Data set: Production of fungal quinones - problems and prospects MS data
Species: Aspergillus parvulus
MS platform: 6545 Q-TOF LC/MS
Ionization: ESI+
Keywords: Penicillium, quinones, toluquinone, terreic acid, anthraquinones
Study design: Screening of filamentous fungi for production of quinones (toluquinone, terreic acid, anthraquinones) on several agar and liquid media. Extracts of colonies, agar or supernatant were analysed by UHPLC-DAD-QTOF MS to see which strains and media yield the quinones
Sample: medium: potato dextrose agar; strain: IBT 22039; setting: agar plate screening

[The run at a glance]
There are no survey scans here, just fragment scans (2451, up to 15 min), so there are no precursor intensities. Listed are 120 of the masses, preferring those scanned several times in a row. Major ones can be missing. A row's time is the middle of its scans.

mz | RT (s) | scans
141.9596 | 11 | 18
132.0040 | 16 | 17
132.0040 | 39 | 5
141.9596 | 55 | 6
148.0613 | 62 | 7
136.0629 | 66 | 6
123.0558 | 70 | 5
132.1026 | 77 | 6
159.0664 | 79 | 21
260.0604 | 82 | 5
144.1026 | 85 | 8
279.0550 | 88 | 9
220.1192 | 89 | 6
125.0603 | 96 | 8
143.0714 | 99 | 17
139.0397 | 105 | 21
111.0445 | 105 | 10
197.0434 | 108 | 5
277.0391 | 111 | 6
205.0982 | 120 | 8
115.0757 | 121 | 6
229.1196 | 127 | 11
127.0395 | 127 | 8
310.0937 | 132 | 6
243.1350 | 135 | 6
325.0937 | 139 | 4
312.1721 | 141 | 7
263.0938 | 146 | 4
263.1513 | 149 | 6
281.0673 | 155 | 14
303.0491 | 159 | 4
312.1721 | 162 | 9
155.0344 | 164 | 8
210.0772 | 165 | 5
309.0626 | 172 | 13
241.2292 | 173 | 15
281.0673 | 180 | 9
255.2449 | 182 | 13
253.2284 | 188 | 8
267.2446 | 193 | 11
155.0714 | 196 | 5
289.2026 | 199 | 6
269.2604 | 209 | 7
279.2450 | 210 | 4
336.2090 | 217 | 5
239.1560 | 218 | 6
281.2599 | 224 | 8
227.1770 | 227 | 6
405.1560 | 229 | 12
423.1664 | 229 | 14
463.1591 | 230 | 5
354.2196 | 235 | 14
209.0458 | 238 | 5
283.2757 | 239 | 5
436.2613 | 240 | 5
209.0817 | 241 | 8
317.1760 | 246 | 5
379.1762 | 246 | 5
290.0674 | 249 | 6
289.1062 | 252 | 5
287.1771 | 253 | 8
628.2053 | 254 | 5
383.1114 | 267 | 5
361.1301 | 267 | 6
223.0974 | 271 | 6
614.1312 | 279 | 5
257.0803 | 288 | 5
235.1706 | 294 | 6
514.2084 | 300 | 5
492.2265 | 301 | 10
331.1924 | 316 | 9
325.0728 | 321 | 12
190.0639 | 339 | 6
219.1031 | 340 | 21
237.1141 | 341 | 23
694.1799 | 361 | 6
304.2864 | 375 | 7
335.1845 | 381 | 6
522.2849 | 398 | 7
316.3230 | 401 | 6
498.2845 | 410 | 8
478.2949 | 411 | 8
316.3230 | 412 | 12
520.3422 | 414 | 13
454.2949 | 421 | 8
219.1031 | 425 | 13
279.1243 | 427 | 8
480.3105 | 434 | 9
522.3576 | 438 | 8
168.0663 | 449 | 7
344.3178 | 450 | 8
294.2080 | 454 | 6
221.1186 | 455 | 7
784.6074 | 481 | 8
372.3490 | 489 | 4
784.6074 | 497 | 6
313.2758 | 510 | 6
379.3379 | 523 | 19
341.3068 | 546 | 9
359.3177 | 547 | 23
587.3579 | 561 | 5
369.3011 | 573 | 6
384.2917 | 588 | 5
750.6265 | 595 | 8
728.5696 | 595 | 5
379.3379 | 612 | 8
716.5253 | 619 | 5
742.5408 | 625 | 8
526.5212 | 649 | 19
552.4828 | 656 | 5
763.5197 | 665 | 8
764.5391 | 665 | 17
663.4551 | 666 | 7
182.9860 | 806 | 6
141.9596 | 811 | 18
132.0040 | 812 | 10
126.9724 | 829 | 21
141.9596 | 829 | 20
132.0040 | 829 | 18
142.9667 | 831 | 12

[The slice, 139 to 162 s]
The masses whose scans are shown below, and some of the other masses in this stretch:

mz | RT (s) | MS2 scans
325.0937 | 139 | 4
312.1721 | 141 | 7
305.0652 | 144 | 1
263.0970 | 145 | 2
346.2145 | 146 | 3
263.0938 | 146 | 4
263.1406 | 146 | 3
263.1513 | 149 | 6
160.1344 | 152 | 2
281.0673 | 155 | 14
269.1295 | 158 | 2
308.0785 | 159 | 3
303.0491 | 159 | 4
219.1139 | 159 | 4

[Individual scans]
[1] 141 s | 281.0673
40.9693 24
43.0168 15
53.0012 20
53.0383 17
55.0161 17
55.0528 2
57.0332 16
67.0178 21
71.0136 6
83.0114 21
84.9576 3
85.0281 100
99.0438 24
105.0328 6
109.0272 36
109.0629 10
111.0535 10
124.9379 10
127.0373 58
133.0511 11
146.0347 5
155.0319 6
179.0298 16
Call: Tentative composition C13H13O7+. Confidence 0.63.

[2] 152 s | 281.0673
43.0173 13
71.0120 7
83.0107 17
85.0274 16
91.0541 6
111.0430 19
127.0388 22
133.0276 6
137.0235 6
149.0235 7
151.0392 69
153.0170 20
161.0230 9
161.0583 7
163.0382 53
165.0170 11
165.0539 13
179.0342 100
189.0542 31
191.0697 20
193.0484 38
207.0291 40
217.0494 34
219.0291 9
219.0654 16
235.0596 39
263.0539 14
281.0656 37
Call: Precursor loses H2O to 263.0539, CH2O2 to 235.0596. Fragments: 235.0596 C12H11O5+, 163.0382 C9H7O3+. Likely formula C13H12O7 ([M+H]+, ion C13H13O7+). Confidence 0.93.

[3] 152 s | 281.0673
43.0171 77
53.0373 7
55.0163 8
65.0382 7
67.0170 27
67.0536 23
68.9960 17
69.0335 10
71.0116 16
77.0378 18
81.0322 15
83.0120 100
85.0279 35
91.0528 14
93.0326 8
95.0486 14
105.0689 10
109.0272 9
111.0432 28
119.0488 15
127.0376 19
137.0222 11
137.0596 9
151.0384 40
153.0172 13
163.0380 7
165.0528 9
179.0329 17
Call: Likely formula C13H12O7 ([M+H]+, ion C13H13O7+). Confidence 0.89.

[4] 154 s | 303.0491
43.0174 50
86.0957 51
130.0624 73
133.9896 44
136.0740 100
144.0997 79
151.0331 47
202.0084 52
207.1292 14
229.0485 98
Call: Elutes with scan 2, and the two masses fit one molecule, C13H12O7, as [M+H]+ there and [M+Na]+ here. Going by this scan only: Fragments with one fitting formula: 86.0957 C5H12N+, 43.0174 C2H3O+. No formula scored well. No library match.

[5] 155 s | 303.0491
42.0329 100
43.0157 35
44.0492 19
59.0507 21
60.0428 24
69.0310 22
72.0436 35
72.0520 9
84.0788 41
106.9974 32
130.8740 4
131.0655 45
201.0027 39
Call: Elutes with scan 2, and the two masses fit one molecule, C13H12O7, as [M+H]+ there and [M+Na]+ here. Without that clue: Fragments with one fitting formula: 72.0436 C3H6NO+, 44.0492 C2H6N+, 42.0329 C2H4N+. No formula scored well. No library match.

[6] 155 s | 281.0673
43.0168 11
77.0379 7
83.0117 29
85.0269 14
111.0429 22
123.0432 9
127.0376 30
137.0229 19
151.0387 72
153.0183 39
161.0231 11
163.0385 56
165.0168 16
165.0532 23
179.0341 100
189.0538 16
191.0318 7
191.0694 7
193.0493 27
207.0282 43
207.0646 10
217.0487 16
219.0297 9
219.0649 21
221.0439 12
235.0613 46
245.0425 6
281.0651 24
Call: Precursor loses C2H4O2 to 221.0439, CH2O2 + H2O to 217.0487, C2H2O3 to 207.0646. Likely formula C13H12O7 ([M+H]+, ion C13H13O7+). Confidence 0.94.

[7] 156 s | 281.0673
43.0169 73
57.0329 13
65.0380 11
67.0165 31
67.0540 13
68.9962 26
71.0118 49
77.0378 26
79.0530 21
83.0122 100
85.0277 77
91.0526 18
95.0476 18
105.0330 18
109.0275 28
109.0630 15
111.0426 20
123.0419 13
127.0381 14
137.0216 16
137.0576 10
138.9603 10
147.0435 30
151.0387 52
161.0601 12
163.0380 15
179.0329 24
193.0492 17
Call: Precursor loses C6H8O6 to 105.0330. Likely formula C13H12O7 ([M+H]+, ion C13H13O7+). Confidence 0.87.

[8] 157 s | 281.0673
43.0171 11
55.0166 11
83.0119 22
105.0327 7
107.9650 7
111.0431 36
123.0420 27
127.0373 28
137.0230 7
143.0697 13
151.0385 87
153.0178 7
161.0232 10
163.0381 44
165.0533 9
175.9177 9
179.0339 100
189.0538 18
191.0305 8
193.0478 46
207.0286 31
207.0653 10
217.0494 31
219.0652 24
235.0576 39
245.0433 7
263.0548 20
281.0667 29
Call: Precursor loses CH2O2 to 235.0576. Assigned product ions: 193.0478 C10H9O4+, 163.0381 C9H7O3+, 151.0385 C8H7O3+. Likely formula C13H12O7 ([M+H]+, ion C13H13O7+). Confidence 0.92.

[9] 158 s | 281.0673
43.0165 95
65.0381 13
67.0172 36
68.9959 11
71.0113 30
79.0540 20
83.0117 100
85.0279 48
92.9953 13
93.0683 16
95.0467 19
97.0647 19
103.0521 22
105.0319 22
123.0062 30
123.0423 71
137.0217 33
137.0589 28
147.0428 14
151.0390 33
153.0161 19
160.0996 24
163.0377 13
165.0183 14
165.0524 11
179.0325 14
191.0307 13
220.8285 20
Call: Precursor loses C6H8O6 to 105.0319. Fragments: 137.0217 C7H5O3+, 123.0423 C7H7O2+, 85.0279 C4H5O2+, 83.0117 C4H3O2+, 67.0172 C4H3O+, 43.0165 C2H3O+. Likely formula C13H12O7 ([M+H]+, ion C13H13O7+). Confidence 0.85.

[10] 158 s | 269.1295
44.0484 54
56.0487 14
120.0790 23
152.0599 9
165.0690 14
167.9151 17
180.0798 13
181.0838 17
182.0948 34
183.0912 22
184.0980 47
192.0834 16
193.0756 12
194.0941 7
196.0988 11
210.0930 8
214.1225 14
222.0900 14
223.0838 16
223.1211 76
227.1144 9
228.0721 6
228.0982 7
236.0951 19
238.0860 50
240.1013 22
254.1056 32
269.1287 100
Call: Precursor loses CH2O2 to 223.1211, C2H6O to 223.0838. Fragments with one fitting formula: 56.0487 C3H6N+, 44.0484 C2H6N+. No formula scored well. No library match.

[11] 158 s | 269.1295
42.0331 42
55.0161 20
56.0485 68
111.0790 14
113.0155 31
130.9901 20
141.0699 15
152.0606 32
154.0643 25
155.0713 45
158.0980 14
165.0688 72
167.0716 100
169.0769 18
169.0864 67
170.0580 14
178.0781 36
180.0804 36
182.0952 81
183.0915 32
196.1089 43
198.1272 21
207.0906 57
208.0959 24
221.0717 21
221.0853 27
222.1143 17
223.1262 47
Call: Assigned ions: 182.0952 C13H12N+, 165.0688 C13H9+. Likely formula C16H16N2O2 ([M+H]+, ion C16H17N2O2+). Confidence 0.90. Likely class: Ergoline and derivatives.
Ranked candidates for C16H16N2O2 [M+H]+:
  46% Lysergic acid, CN1CC(C(=O)O)C=C2c3cccc4[nH]cc(c34)CC21
  7% Rugulovasine B, CNC1Cc2c[nH]c3cccc(c23)C12C=C(C)C(=O)O2
  4% CN1CC(C(=O)O)=CC2c3cccc4[nH]cc(c34)CC21
  43% not listed

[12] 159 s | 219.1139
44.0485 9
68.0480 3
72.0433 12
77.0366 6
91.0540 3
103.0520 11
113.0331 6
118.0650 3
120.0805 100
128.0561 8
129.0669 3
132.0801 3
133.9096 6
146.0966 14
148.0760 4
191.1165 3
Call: Likely formula C12H14N2O2 ([M+H]+, ion C12H15N2O2+). Confidence 0.96. Likely class: Carboxylic acids and derivatives.
Ranked candidates for C12H14N2O2 [M+H]+:
  45% Cyclo(L-Phe-Ala), CC1NC(=O)C(Cc2ccccc2)NC1=O
  55% not listed

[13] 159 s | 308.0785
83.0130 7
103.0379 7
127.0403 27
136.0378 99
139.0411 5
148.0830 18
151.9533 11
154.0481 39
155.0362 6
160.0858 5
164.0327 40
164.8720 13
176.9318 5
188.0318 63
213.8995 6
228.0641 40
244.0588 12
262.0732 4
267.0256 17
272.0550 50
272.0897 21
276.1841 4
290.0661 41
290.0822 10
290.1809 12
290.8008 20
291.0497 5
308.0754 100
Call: Assigned ions: 188.0318 C10H6NO3+, 136.0378 C7H6NO2+. Composition C14H14NO7+; not identified further. Confidence 0.97.

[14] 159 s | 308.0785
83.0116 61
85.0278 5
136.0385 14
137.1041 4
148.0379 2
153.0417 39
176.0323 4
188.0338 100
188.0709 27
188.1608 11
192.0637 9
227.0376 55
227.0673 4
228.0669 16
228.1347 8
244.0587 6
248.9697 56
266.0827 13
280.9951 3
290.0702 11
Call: Tentative composition C14H14NO7+. Confidence 0.70.

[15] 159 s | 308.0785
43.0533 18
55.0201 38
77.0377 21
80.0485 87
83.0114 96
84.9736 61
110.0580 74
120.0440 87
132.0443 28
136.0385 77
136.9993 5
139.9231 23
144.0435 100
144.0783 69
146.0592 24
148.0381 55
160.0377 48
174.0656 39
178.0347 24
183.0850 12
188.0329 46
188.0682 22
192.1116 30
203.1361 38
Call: Precursor loses C6H8O6 to 132.0443. Likely formula C14H13NO7 ([M+H]+, ion C14H14NO7+). This scan alone may not settle the call. Confidence 0.71.

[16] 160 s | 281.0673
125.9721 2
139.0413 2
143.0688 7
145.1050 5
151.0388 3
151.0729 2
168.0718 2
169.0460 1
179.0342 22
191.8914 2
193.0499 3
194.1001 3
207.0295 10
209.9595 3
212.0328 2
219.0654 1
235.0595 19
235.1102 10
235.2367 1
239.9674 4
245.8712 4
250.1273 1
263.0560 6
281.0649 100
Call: Precursor loses CH2O2 to 235.0595. Peaks explained: 235.0595 C12H11O5+, 151.0388 C8H7O3+. Tentative composition C13H13O7+.

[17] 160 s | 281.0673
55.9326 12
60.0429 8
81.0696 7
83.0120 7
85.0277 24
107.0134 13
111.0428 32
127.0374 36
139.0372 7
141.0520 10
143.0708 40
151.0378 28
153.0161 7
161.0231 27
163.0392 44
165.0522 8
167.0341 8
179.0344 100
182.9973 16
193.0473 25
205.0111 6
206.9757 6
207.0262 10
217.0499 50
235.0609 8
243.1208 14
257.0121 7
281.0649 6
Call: Fragments: 127.0374 C6H7O3+, 111.0428 C6H7O2+. Tentative composition C13H13O7+.

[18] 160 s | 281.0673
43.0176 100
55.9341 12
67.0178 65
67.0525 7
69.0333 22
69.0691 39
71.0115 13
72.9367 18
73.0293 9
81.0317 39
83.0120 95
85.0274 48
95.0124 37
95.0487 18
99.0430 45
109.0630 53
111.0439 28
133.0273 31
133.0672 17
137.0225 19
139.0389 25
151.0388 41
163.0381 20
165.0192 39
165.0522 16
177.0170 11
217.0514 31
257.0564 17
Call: Tentative composition C13H13O7+. Confidence 0.80.

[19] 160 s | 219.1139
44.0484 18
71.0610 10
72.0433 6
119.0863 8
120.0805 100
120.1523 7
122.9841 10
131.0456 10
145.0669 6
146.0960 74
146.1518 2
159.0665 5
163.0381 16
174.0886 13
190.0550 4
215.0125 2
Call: Composition C12H15N2O2+; not identified further. Confidence 0.98. Likely class: Carboxylic acids and derivatives. This scan alone may not settle the call.
Ranked candidates for C12H14N2O2 [M+H]+:
  41% Cyclo(L-Phe-Ala), CC1NC(=O)C(Cc2ccccc2)NC1=O
  59% not listed

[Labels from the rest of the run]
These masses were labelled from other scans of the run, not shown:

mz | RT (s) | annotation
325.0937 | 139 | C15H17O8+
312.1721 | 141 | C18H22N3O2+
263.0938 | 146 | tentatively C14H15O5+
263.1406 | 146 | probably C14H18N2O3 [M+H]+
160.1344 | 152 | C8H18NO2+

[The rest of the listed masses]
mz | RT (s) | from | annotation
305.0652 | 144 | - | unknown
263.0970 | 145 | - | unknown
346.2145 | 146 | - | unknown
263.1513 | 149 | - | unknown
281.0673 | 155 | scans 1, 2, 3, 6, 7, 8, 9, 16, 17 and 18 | probably C13H12O7 [M+H]+
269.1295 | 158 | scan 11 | probably C16H16N2O2 [M+H]+
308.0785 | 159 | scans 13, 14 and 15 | probably C14H13NO7 [M+H]+
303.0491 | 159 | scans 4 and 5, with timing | probably [M+Na]+ of the molecule that gives 281.0673 (C13H12O7)
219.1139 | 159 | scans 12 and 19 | probably C12H14N2O2 [M+H]+

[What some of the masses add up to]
- At 155 s, 2 masses probably come from one molecule, C13H12O7: 281.0673 [M+H]+ and 303.0491 [M+Na]+.